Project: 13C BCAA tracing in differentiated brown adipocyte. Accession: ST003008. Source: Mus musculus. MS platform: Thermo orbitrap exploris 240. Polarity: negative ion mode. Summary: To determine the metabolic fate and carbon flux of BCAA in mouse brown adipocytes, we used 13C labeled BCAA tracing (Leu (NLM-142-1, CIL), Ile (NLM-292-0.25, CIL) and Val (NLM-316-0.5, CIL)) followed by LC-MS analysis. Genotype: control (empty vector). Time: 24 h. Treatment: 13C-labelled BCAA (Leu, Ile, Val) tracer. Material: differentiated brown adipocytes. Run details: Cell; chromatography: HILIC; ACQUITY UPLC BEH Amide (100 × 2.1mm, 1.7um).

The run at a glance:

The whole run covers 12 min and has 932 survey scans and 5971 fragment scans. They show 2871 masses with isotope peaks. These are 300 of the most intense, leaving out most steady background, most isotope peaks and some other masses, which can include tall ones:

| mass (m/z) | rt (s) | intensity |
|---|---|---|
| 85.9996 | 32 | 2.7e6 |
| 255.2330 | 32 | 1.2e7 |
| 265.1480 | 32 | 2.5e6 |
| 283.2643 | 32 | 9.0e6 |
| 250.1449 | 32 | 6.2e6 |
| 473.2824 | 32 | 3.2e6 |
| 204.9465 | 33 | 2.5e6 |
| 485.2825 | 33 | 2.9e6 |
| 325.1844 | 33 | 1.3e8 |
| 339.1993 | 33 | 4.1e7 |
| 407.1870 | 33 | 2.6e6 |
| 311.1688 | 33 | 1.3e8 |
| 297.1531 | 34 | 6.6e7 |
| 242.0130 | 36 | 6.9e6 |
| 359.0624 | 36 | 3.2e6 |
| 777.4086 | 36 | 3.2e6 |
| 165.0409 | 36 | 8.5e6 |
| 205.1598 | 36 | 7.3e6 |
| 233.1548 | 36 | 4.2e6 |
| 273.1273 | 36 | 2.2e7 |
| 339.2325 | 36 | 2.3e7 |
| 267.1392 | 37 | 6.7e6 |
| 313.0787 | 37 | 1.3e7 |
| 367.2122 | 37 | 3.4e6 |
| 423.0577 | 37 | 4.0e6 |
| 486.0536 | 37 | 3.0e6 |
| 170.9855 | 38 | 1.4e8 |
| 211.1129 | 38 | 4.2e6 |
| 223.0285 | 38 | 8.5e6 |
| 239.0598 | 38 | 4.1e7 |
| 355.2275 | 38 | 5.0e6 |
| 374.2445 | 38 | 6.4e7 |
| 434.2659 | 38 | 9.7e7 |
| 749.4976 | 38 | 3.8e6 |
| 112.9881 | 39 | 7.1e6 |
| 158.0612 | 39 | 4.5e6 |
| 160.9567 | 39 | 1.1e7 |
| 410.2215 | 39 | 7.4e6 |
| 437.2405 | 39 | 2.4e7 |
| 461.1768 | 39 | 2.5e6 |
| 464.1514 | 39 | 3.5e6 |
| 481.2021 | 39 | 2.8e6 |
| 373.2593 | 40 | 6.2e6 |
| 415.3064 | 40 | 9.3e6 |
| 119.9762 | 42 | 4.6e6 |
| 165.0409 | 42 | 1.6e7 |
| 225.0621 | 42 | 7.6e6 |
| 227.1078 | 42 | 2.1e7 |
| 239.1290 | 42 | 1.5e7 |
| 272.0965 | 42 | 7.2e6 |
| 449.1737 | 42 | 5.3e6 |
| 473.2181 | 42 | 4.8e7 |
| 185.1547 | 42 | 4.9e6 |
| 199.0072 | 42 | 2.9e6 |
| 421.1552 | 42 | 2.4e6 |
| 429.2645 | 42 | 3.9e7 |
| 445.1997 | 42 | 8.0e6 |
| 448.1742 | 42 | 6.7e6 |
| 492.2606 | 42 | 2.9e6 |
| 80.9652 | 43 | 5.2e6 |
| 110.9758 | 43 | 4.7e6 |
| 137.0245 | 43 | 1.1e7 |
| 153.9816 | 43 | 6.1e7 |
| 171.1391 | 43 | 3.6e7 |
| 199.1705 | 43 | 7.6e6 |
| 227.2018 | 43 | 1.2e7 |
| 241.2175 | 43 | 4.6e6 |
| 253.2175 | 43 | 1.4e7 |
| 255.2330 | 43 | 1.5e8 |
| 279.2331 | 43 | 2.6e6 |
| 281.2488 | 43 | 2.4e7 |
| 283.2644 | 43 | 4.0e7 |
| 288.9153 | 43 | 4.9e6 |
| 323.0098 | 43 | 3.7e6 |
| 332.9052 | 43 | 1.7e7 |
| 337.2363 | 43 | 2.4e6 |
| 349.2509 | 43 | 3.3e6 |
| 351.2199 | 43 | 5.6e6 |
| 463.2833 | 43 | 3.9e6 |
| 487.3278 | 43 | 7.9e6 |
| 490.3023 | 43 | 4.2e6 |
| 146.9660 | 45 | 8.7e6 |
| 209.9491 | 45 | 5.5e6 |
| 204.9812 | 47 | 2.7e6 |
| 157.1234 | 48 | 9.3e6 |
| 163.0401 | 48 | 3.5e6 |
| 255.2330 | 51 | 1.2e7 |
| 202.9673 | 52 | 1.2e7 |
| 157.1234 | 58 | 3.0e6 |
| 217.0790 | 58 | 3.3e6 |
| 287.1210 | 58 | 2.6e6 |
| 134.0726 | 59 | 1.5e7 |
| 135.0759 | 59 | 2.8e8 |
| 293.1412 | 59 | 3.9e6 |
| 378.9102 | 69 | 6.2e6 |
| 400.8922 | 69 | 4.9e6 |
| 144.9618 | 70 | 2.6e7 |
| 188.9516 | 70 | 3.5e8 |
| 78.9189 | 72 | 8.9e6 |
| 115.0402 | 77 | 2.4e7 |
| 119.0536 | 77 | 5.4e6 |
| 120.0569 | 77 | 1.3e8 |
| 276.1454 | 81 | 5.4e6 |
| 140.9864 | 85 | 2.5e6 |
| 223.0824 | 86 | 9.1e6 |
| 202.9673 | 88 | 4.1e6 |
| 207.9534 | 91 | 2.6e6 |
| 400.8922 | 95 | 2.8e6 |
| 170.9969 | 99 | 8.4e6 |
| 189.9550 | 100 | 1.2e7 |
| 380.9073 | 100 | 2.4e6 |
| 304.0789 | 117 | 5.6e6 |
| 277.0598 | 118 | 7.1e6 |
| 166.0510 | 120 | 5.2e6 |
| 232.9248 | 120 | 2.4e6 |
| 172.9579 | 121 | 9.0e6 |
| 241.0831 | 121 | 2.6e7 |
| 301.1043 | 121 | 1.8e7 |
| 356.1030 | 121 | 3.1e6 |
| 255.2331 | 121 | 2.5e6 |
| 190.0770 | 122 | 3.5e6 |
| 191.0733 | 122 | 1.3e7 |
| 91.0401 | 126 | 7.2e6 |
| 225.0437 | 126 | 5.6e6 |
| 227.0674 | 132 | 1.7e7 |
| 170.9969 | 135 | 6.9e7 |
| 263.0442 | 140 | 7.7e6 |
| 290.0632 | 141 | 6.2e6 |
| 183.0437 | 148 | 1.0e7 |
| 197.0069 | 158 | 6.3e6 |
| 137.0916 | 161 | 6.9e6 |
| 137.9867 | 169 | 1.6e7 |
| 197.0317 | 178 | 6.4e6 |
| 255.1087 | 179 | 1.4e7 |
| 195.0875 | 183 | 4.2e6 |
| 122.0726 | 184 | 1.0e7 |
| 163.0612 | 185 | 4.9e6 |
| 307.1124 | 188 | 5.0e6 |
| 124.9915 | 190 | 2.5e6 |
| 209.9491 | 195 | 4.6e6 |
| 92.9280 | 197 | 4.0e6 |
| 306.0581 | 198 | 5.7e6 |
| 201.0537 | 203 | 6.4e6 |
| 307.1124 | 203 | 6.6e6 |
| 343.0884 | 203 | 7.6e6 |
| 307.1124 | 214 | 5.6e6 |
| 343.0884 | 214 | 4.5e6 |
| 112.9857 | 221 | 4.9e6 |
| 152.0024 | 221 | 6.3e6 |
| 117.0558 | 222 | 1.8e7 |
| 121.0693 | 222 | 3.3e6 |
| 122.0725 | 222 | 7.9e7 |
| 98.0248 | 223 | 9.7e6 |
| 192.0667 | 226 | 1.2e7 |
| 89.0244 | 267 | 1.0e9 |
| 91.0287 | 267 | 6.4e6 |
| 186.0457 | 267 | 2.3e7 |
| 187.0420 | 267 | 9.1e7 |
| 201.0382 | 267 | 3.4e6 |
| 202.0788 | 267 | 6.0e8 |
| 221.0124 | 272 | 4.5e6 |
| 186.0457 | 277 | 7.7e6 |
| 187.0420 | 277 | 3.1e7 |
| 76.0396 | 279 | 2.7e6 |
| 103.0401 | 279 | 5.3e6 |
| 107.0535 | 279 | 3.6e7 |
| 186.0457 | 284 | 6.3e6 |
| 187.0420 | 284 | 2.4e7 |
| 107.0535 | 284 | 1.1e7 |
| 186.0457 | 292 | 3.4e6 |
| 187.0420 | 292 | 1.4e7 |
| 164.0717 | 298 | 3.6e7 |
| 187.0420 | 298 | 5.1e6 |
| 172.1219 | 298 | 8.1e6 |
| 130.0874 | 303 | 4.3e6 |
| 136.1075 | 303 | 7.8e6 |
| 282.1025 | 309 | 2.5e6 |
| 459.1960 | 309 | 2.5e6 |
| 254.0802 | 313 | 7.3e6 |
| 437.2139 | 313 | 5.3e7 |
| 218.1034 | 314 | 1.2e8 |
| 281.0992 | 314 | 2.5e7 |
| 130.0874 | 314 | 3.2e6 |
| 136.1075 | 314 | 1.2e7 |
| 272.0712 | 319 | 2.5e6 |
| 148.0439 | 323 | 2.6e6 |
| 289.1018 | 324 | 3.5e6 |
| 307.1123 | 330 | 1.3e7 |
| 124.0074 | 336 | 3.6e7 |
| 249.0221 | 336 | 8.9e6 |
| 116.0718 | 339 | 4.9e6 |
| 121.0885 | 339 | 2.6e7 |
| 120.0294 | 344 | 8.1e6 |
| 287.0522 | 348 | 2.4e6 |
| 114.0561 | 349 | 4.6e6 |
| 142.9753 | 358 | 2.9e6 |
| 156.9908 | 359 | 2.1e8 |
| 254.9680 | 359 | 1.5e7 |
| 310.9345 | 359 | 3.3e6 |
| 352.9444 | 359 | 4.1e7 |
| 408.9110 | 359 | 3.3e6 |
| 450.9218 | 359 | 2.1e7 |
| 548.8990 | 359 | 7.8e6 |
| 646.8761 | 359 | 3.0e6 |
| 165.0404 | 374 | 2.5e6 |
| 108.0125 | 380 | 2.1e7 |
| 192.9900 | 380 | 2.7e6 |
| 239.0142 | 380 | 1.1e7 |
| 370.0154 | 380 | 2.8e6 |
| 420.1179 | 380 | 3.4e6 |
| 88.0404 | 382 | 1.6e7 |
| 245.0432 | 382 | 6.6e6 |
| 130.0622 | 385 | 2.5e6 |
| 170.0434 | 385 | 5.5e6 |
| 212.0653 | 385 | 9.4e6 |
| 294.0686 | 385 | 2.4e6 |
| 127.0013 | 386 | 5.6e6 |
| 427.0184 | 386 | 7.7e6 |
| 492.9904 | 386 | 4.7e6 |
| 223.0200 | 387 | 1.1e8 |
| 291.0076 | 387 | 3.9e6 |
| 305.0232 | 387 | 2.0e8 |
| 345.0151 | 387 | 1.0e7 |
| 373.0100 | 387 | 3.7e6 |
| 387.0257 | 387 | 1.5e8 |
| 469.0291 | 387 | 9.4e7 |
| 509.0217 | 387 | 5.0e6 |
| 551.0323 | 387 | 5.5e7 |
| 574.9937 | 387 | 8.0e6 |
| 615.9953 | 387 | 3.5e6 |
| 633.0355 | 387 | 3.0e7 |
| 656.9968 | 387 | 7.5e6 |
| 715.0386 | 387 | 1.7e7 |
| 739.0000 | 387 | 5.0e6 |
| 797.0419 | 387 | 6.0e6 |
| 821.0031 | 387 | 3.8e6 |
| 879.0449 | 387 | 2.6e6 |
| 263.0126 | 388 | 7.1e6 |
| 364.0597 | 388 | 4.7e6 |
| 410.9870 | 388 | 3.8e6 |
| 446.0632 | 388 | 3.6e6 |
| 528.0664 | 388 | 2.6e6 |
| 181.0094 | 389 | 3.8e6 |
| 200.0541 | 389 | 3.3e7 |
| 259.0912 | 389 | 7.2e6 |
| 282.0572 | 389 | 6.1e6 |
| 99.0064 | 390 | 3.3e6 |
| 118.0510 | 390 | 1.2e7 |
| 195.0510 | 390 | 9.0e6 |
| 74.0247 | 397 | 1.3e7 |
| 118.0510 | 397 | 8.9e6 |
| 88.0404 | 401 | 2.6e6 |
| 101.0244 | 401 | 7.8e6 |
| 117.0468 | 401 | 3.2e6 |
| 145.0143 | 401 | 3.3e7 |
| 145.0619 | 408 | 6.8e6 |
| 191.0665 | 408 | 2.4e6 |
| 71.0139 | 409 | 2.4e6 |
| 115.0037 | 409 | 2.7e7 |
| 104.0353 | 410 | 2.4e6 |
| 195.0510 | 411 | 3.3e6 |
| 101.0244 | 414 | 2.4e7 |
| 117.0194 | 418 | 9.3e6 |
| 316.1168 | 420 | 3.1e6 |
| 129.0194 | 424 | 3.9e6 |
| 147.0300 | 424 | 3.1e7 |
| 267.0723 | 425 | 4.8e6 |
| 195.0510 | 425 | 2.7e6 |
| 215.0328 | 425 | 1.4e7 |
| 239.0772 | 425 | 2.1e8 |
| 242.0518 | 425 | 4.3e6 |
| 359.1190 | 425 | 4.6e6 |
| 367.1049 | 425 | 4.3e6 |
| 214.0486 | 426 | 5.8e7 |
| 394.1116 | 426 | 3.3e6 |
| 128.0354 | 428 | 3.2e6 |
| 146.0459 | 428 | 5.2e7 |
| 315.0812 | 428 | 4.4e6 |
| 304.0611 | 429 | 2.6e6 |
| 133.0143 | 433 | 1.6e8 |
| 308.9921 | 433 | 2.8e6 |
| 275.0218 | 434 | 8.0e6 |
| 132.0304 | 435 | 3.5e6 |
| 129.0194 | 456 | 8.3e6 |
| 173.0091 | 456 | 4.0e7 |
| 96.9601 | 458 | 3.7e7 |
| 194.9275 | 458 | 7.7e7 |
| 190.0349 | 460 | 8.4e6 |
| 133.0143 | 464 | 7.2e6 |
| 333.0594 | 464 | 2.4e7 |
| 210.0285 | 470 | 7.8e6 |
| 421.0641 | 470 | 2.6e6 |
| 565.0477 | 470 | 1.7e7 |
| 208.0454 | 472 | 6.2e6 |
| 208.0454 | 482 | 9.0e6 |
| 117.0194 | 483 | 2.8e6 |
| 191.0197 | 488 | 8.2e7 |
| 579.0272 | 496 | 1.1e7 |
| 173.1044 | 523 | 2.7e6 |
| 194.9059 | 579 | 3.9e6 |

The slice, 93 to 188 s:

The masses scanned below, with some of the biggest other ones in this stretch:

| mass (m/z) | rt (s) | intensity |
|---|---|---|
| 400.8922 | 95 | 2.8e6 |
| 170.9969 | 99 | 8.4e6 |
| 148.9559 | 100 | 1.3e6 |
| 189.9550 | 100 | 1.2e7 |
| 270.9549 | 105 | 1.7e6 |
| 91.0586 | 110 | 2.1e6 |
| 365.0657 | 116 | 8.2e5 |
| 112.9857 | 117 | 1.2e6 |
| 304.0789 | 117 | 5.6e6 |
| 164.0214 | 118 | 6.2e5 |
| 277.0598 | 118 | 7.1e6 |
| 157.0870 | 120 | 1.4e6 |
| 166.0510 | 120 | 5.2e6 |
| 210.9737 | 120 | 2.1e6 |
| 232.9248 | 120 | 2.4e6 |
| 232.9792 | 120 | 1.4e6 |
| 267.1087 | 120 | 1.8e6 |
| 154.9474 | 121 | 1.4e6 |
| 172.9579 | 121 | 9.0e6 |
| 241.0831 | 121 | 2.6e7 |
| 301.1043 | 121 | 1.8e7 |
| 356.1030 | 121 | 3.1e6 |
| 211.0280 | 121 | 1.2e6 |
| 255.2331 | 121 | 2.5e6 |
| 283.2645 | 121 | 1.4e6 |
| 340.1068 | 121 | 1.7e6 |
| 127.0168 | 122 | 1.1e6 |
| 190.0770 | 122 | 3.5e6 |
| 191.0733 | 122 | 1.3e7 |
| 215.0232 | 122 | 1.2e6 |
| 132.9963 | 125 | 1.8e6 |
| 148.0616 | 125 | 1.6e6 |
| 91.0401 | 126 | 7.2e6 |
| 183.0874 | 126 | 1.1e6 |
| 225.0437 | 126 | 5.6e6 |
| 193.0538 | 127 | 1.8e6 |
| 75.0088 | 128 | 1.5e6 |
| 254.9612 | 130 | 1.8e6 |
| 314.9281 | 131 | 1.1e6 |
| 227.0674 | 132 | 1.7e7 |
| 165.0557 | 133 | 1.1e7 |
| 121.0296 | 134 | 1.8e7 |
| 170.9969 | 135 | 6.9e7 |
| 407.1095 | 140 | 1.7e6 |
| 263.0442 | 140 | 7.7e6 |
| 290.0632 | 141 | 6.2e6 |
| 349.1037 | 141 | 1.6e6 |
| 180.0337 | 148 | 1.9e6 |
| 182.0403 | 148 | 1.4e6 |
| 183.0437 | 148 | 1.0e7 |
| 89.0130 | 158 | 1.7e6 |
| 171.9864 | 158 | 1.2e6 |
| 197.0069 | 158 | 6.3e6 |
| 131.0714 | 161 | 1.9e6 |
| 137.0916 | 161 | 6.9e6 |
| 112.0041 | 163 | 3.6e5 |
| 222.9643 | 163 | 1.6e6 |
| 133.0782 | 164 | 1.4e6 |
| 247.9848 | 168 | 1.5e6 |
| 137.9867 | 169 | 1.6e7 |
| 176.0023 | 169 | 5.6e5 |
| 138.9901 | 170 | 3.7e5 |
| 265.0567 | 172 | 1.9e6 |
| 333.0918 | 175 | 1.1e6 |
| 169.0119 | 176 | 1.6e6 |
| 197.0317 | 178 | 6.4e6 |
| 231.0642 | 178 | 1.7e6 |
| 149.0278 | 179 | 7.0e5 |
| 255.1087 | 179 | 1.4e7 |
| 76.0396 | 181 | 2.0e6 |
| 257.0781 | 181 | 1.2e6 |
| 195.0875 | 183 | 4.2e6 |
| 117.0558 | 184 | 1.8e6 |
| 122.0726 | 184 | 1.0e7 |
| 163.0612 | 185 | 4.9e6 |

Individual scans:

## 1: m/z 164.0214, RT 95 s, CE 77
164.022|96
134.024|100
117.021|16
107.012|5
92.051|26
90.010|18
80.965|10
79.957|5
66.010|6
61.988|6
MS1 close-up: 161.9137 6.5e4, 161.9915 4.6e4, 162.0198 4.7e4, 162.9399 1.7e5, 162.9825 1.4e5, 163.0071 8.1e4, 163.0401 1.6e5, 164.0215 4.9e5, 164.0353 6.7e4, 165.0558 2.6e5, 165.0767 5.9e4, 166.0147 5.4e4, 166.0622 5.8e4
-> Ion formula C5H2N5O2-; adduct and structure open.

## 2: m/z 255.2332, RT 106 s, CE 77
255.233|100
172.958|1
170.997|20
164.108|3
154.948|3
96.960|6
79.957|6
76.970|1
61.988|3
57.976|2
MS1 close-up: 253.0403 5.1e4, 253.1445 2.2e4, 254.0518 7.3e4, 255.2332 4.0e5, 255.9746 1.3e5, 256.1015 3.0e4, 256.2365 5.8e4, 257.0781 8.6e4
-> Tentative composition C16H31O2-.

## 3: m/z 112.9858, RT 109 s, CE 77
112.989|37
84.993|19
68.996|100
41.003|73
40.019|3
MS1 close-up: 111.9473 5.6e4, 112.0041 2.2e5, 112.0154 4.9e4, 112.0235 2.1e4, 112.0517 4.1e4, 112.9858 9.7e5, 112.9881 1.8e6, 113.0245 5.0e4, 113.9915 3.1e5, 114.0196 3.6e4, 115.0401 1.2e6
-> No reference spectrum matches. Formula: undetermined. Mass differences fit CO2 to 68.996. Small ions: 41.003 C2HO-.

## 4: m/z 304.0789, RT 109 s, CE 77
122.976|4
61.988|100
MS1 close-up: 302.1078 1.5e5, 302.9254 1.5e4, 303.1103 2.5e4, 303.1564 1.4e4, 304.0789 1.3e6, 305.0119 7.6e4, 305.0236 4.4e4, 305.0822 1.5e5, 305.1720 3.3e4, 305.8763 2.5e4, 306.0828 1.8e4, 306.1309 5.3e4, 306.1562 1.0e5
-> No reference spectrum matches. Ranked ion formulas (unconfirmed): C10H14N3O8- 0.74; C16H12F2NO3- 0.24.

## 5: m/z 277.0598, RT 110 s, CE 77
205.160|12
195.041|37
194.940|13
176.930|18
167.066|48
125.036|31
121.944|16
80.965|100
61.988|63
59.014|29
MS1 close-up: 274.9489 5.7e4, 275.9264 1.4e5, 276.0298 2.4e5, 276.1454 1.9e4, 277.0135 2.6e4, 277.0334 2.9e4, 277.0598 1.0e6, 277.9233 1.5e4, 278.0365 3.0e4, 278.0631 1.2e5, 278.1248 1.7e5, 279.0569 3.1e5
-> Ion formula C10H14ClN2O5-; adduct and structure open. Another ion of the same compound would help confirm this.

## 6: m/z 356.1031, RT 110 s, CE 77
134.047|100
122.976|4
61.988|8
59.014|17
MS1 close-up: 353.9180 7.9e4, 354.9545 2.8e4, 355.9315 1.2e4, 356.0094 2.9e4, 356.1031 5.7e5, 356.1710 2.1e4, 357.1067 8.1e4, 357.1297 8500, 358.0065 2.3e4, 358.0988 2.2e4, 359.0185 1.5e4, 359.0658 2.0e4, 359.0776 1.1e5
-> [M+CH3COO]- of C11H15N5O3S, probably 5'-methylthioadenosine, CSCC1OC(n2cnc3c(N)ncnc32)C(O)C1O.
Assigned peaks: 134.047 C5H4N5- deprotonated adenine; 59.014 C2H3O2-
Possible structures for C11H15N5O3S [M+CH3COO]- (probability): 5'-methylthioadenosine, CSCC1OC(n2cnc3c(N)ncnc32)C(O)C1O, p=0.81; none of these, p=0.19

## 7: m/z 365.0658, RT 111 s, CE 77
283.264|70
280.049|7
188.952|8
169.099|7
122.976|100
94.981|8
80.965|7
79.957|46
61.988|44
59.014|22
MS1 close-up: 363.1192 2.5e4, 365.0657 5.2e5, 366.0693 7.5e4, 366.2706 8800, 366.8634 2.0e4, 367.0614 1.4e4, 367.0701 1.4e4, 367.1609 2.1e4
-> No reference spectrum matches. Formula: undetermined. Small ions: 169.099 C8H13N2O2-, 59.014 C2H3O2-.

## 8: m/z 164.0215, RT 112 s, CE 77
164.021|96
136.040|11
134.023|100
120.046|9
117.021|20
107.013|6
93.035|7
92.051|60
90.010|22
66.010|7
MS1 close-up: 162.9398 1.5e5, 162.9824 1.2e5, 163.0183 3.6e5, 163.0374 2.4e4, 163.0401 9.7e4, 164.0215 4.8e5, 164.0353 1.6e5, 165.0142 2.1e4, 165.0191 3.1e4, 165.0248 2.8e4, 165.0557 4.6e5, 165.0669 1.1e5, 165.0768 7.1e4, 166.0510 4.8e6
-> Ion formula C5H2N5O2-; adduct and structure open.

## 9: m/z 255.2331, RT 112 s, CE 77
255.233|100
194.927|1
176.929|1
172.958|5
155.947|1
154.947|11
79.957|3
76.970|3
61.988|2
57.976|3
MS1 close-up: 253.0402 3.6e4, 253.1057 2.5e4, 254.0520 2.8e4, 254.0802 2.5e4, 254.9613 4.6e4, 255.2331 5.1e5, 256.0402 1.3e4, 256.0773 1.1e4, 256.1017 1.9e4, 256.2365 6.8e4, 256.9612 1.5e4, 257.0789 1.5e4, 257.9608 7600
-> Ion formula C16H31O2-; adduct and structure open. This scan alone may not settle the call.

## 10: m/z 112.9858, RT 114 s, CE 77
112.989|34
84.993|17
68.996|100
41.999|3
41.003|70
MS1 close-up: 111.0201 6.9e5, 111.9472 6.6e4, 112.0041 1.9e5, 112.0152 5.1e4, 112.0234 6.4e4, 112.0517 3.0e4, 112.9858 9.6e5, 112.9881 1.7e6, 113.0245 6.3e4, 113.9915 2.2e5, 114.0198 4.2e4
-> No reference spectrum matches. Formula: undetermined. Mass differences fit CO2 to 68.996. Small ions: 41.003 C2HO-.

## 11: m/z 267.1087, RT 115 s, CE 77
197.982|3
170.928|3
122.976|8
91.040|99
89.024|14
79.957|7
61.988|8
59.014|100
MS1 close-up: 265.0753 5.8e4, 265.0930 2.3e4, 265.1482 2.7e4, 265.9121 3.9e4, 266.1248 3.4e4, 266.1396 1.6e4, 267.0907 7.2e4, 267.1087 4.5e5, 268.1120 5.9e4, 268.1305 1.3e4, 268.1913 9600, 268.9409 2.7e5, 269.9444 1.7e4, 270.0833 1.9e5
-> Tentative composition C10H19O8-.
Assigned peaks: 91.040 C3H7O3-; 89.024 C3H5O3-; 59.014 C2H3O2-

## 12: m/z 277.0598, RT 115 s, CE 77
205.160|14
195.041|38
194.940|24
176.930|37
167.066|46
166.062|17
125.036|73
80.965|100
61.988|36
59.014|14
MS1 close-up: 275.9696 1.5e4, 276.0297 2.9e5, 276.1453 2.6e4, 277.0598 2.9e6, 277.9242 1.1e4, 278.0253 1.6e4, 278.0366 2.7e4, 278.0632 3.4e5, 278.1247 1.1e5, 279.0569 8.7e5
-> Ion formula C10H14ClN2O5-; adduct and structure open. Another ion of the same compound would help confirm this.

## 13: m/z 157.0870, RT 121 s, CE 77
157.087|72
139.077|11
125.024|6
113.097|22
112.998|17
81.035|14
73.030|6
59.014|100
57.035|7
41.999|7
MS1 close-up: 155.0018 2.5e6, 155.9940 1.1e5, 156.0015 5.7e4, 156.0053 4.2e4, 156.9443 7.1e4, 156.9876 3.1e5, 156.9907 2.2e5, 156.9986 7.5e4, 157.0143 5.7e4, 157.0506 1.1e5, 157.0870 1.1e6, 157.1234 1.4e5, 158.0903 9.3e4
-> Likely formula C8H14O3 ([M-H]-, ion C8H13O3-).
Assigned peaks: 157.087 precursor; 139.077 C8H11O2- (loss of H2O); 113.097 C7H13O- (loss of CO2); 81.035 C5H5O- (loss of C3H8O2); 73.030 C3H5O2- (loss of C5H8O); 59.014 C2H3O2- (loss of C6H10O); 57.035 C3H5O-

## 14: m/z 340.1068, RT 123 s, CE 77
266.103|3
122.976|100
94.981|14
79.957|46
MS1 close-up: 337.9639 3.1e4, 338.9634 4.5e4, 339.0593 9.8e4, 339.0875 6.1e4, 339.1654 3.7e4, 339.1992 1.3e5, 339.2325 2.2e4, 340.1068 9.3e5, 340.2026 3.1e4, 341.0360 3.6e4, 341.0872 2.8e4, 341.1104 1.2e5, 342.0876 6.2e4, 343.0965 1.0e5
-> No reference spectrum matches. Ranked ion formulas (unconfirmed): C12H22NO8S- 0.79. Under C12H22NO8S-: fragment formulas: 122.976 C2H3O4S-, 94.981 CH3O3S-.

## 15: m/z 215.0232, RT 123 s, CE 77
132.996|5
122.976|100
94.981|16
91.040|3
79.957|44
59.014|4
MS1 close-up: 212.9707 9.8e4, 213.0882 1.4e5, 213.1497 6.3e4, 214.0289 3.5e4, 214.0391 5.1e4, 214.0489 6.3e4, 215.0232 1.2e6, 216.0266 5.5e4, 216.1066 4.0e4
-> Likely formula C5H12O7S ([M-H]-, ion C5H11O7S-).
Assigned peaks: 132.996 C4H5O3S-; 122.976 C2H3O4S- (loss of C3H8O3); 94.981 CH3O3S-; 59.014 C2H3O2-

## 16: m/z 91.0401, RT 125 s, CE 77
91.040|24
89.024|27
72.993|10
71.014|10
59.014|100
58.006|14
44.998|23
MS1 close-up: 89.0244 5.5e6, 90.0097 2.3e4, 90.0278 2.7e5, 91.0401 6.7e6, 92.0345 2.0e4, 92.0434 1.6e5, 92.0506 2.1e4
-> Ion formula C3H7O3-; adduct and structure open. Class: Organooxygen compounds.
Assigned peaks: 91.040 precursor; 59.014 C2H3O2- (loss of CH4O); 44.998 CHO2- (loss of C2H6O)

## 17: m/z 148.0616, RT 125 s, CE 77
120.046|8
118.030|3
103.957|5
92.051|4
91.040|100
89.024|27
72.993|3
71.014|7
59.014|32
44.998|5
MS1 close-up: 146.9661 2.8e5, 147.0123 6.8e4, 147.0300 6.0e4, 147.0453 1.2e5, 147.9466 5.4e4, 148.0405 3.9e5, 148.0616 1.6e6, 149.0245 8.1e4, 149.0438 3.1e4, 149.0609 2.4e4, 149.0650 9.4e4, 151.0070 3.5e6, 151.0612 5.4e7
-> Likely formula C5H11NO4 ([M-H]-, ion C5H10NO4-).
Assigned peaks: 91.040 C3H7O3- (loss of C2H3NO); 89.024 C3H5O3- (loss of C2H5NO); 71.014 C3H3O2- (loss of C2H7NO2); 59.014 C2H3O2- (loss of C3H7NO2); 44.998 CHO2-
Possible structures for C5H11NO4 [M-H]- (probability): N-(2,3-dihydroxypropoxymethyl)formamide, O=CNCOCC(O)CO, p=0.17; 2,3-dihydroxypropyl N-methylcarbamate, CNC(=O)OCC(O)CO, p=0.06; 1,3-dihydroxypropan-2-yl N-methylcarbamate, CNC(=O)OC(CO)CO, p=0.06; none of these, p=0.71

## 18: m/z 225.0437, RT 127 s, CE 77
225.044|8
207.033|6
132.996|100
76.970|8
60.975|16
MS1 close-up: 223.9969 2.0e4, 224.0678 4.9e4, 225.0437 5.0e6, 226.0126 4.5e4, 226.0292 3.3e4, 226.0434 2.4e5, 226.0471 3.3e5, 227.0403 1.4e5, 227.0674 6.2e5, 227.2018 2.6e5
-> Likely formula C7H14O6S ([M-H]-, ion C7H13O6S-).
Assigned peaks: 225.044 precursor; 207.033 C7H11O5S- (loss of H2O); 132.996 C4H5O3S- (loss of C3H8O3); 76.970 CHO2S-; 60.975 CHOS-

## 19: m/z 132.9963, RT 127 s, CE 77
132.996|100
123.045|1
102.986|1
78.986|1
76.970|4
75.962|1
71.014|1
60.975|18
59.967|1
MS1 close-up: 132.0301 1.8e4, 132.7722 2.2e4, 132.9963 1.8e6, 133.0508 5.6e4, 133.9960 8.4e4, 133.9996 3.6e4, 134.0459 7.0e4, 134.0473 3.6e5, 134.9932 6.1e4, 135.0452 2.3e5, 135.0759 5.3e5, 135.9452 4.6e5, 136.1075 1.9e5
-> Comes out with scan 18, which has this ion among its fragments, so it may be a piece broken off in the ion source. Going by this scan only: Tentative composition C4H5O3S-.
Assigned peaks: 132.996 precursor; 78.986 CH3O2S- (loss of C3H2O); 76.970 CHO2S- (loss of C3H4O); 71.014 C3H3O2- (loss of CH2OS); 60.975 CHOS- (loss of C3H4O2)

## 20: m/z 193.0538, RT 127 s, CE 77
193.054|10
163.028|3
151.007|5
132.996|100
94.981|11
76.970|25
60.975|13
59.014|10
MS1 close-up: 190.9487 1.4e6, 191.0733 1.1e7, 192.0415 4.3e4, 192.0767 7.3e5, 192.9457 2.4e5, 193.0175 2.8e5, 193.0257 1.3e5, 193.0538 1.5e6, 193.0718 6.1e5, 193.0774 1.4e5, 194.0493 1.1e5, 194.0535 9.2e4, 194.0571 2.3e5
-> Ion C7H13O4S-; neutral C7H14O4S, RDBE 1; structure open.
Assigned peaks: 193.054 precursor; 151.007 C4H7O4S- (loss of C3H6); 132.996 C4H5O3S- (loss of C3H8O); 94.981 CH3O3S- (loss of C6H10O); 76.970 CHO2S-; 60.975 CHOS-; 59.014 C2H3O2-

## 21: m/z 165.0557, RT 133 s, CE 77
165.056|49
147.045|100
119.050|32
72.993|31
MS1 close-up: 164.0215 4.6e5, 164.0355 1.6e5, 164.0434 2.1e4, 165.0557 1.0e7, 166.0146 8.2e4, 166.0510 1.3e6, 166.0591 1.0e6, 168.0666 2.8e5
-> Ion formula C9H9O3-; adduct and structure open.
Assigned peaks: 147.045 C9H7O2- (loss of H2O); 119.050 C8H7O- (loss of CH2O2); 72.993 C2HO3- (loss of C7H8)

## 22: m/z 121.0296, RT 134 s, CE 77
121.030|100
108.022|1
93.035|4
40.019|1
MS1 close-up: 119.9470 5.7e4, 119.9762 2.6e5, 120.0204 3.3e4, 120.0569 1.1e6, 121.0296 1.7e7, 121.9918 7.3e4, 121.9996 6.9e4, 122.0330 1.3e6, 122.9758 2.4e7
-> Likely formula C7H6O2 ([M-H]-, ion C7H5O2-).
Assigned peaks: 121.030 precursor; 108.022 C6H4O2-•; 93.035 C6H5O- (loss of CO)

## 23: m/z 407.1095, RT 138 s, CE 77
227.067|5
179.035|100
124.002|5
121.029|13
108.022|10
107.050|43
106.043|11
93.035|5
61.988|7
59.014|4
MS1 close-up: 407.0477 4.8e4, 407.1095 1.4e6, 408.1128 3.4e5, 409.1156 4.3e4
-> C18H19N2O9- fits the precursor's mass; [M-H]- of C18H20N2O9. Structure not assigned.
Assigned peaks: 227.067 C9H11N2O5-; 179.035 C9H7O4-; 121.029 C7H5O2-; 107.050 C7H7O-; 106.043 C7H6O-•; 93.035 C6H5O-

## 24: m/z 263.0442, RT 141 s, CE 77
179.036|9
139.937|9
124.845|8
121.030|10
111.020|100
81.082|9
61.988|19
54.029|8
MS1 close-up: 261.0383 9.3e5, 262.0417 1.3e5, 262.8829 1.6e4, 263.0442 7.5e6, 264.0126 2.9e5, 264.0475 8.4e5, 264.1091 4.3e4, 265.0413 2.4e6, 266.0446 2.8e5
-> Ion formula C9H12ClN2O5-; adduct and structure open. Class: Pyrimidine nucleosides.
Assigned peaks: 179.036 C9H7O4-; 121.030 C7H5O2-; 111.020 C4H3N2O2-

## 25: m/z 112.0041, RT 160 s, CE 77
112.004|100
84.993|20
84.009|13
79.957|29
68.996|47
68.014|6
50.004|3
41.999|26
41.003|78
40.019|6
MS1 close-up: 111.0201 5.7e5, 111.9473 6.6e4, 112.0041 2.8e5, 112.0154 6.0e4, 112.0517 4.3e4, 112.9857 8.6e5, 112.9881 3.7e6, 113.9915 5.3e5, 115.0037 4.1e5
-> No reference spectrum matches. Formula: undetermined. Mass differences fit HCN to 84.993, CO to 84.009. Small ions: 84.009 C3H2NO2-, 68.014 C3H2NO-, 41.003 C2HO-, 40.019 C2H2N-.

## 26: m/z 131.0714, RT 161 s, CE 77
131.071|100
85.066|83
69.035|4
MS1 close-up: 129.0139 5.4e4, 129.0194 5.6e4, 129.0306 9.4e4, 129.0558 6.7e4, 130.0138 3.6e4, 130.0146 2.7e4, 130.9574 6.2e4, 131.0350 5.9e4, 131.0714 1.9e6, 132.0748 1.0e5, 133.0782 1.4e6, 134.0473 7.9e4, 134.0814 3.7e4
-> Ion formula C6H11O3-; adduct and structure open. Class: Fatty Acyls.
Assigned peaks: 131.071 precursor; 85.066 C5H9O- (loss of CH2O2); 69.035 C4H5O- (loss of C2H6O2)

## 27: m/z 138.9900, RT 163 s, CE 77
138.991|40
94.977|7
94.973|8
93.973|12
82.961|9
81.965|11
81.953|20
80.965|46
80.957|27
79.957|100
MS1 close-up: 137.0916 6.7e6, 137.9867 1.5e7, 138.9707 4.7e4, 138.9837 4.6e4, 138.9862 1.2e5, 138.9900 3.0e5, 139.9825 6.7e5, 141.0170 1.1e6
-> Likely formula C2H5NO4S ([M-H]-, ion C2H4NO4S-). Class: Organic sulfonic acids and derivatives. What was isolated is the M+1 isotope of that ion.

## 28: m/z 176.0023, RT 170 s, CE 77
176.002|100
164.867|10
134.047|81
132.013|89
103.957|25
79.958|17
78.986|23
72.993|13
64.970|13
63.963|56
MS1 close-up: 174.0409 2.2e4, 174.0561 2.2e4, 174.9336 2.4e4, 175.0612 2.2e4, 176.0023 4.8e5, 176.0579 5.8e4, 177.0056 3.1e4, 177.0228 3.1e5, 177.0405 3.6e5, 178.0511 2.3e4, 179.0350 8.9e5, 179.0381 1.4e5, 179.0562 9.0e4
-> Likely formula C5H7NO4S ([M-H]-, ion C5H6NO4S-).
Assigned peaks: 176.002 precursor; 132.013 C4H6NO2S- (loss of CO2); 78.986 CH3O2S- (loss of C4H3NO2); 72.993 C2HO3-; 64.970 HO2S-
Possible structures for C5H7NO4S [M-H]- (probability): 2-(1-cyanoethylsulfonyl)acetic acid, CC(C#N)S(=O)(=O)CC(=O)O, p=0.43; 2-(2-cyanoethylsulfonyl)acetic acid, N#CCCS(=O)(=O)CC(=O)O, p=0.13; 4-methyl-1,1-dioxo-1,4-thiazinane-3,5-dione, CN1C(=O)CS(=O)(=O)CC1=O, p=0.08; Tidiacic, O=C(O)C1CSC(C(=O)O)N1, p=0.03; none of these, p=0.33

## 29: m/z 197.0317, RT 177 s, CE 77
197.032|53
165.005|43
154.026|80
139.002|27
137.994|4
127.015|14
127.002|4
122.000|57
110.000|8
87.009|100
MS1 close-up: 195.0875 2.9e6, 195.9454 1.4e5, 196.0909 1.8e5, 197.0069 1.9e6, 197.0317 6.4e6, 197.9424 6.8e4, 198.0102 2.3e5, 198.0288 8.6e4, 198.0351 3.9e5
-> Likely formula C6H6N4O4 ([M-H]-, ion C6H5N4O4-).
Assigned peaks: 197.032 precursor; 154.026 C5H4N3O3- (loss of HNCO); 139.002 C4HN3O3-•; 127.015 C4H3N2O3- (loss of C2H2N2O); 122.000 C4N3O2- (loss of C2H5NO2); 110.000 C3N3O2- (loss of C3H5NO2); 87.009 C3H3O3-

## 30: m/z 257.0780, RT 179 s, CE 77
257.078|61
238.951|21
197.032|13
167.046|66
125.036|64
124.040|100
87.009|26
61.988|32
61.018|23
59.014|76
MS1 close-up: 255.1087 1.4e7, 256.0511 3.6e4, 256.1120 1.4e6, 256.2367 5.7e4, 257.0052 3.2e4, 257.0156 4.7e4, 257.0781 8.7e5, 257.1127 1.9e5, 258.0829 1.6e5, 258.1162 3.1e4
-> Ion formula C10H13N2O6-; adduct and structure open.
Assigned peaks: 257.078 precursor; 167.046 C7H7N2O3- (loss of C3H6O3); 125.036 C5H5N2O2-; 124.040 C6H6NO2-; 87.009 C3H3O3-; 59.014 C2H3O2-

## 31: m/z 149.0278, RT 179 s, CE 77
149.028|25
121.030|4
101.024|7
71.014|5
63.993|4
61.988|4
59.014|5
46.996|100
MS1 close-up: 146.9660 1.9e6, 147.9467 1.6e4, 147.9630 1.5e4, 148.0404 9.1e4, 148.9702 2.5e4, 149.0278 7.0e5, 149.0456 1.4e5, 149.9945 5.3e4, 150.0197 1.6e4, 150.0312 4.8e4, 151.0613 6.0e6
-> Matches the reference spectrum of 2-hydroxy-4-(methylthio)butanoate. Formula C5H10O3S, ion [M-H]-, structure CSCCC(O)C(=O)O. Compound class: Lipids and lipid-like molecules > Fatty Acyls.
Assigned peaks: 149.028 precursor; 101.024 C4H5O3- (loss of CH4S); 46.996 CH3S-

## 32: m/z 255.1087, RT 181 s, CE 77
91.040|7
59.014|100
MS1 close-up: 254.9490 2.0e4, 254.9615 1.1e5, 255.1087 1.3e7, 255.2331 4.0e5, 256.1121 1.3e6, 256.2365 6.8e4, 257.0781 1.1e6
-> Tentative composition C9H19O8-.
Assigned peaks: 91.040 C3H7O3-; 59.014 C2H3O2-

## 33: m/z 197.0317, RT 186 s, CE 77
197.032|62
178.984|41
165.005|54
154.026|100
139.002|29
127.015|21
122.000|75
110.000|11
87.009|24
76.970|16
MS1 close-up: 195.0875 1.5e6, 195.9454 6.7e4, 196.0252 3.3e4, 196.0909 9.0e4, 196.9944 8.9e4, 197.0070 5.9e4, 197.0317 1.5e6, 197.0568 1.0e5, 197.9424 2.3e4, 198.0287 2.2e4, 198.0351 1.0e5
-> Likely formula C6H6N4O4 ([M-H]-, ion C6H5N4O4-).
Assigned peaks: 197.032 precursor; 154.026 C5H4N3O3- (loss of HNCO); 139.002 C4HN3O3-•; 127.015 C4H3N2O3- (loss of C2H2N2O); 122.000 C4N3O2- (loss of C2H5NO2); 110.000 C3N3O2- (loss of C3H5NO2); 87.009 C3H3O3-

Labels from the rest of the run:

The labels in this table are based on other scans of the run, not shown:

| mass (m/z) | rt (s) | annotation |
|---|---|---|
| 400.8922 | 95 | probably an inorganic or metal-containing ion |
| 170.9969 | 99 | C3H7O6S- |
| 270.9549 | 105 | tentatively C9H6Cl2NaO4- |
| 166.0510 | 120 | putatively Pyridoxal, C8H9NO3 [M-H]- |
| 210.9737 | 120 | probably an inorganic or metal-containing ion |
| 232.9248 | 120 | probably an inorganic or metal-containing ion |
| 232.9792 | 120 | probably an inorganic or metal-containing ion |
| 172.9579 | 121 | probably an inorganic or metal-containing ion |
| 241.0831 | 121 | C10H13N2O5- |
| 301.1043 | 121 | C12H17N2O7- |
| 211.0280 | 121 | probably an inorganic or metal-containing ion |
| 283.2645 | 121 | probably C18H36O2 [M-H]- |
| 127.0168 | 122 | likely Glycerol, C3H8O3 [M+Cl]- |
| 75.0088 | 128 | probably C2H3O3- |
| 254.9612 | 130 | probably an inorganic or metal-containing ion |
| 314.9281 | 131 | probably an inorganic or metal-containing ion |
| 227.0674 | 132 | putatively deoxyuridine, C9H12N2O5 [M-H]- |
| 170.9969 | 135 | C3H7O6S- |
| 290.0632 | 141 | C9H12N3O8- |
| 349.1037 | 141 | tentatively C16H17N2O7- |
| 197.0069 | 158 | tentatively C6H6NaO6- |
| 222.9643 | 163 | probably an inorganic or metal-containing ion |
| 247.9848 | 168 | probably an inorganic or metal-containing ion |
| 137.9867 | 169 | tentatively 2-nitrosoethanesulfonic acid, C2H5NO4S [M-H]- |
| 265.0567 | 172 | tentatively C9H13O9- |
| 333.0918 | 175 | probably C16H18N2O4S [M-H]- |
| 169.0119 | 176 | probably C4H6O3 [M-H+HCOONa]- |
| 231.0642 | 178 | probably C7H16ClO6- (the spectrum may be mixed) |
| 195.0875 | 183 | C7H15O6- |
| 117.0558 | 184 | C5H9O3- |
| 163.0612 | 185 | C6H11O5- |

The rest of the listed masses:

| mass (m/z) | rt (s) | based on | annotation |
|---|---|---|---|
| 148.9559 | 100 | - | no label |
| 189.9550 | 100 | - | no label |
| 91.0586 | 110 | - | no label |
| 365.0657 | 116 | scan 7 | no label |
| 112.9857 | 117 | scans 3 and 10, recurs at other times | no label (perhaps background, or a peak's tail) |
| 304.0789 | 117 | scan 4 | no label |
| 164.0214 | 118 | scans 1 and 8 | probably C5H2N5O2- |
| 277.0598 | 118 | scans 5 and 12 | probably C10H14ClN2O5- |
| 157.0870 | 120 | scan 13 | probably C8H14O3 [M-H]- |
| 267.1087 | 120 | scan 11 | tentatively C10H19O8- |
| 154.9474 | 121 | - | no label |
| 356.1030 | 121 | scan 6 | likely 5'-methylthioadenosine, C11H15N5O3S [M+CH3COO]- |
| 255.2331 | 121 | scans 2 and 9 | tentatively C16H31O2- |
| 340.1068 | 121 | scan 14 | no label |
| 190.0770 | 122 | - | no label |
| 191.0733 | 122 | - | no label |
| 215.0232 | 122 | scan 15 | probably C5H12O7S [M-H]- |
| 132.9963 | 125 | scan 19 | tentatively C4H5O3S- |
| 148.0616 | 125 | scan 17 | probably C5H11NO4 [M-H]- |
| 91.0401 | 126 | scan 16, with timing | probably [M-H]- of the molecule that gives 127.0168 (likely Glycerol) |
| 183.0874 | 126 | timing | probably [2M-H]- of the molecule that gives 127.0168 (likely Glycerol) |
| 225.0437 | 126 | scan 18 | probably C7H14O6S [M-H]- |
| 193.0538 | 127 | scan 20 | C7H13O4S- |
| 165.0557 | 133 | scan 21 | C9H9O3- |
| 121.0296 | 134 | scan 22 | probably C7H6O2 [M-H]- |
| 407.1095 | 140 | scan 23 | probably C18H20N2O9 [M-H]- |
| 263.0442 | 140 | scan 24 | C9H12ClN2O5- |
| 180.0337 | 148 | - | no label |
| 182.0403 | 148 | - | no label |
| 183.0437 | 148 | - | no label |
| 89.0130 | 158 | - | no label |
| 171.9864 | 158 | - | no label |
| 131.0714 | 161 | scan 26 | C6H11O3- |
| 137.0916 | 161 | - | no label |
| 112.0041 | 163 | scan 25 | no label |
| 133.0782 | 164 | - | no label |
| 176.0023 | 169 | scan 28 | probably C5H7NO4S [M-H]- |
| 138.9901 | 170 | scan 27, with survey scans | probably an isotope peak of 137.9867 |
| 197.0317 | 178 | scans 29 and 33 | probably C6H6N4O4 [M-H]- |
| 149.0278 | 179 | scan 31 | putatively 2-hydroxy-4-(methylthio)butanoate, C5H10O3S [M-H]- |
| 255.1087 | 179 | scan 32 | tentatively C9H19O8- |
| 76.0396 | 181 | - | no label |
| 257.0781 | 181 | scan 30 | C10H13N2O6- |
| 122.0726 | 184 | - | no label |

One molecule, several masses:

- At 122 s, 3 masses probably come from one molecule, likely Glycerol (C3H8O3): 127.0168 [M+Cl]-, 91.0401 [M-H]- and 183.0874 [2M-H]-.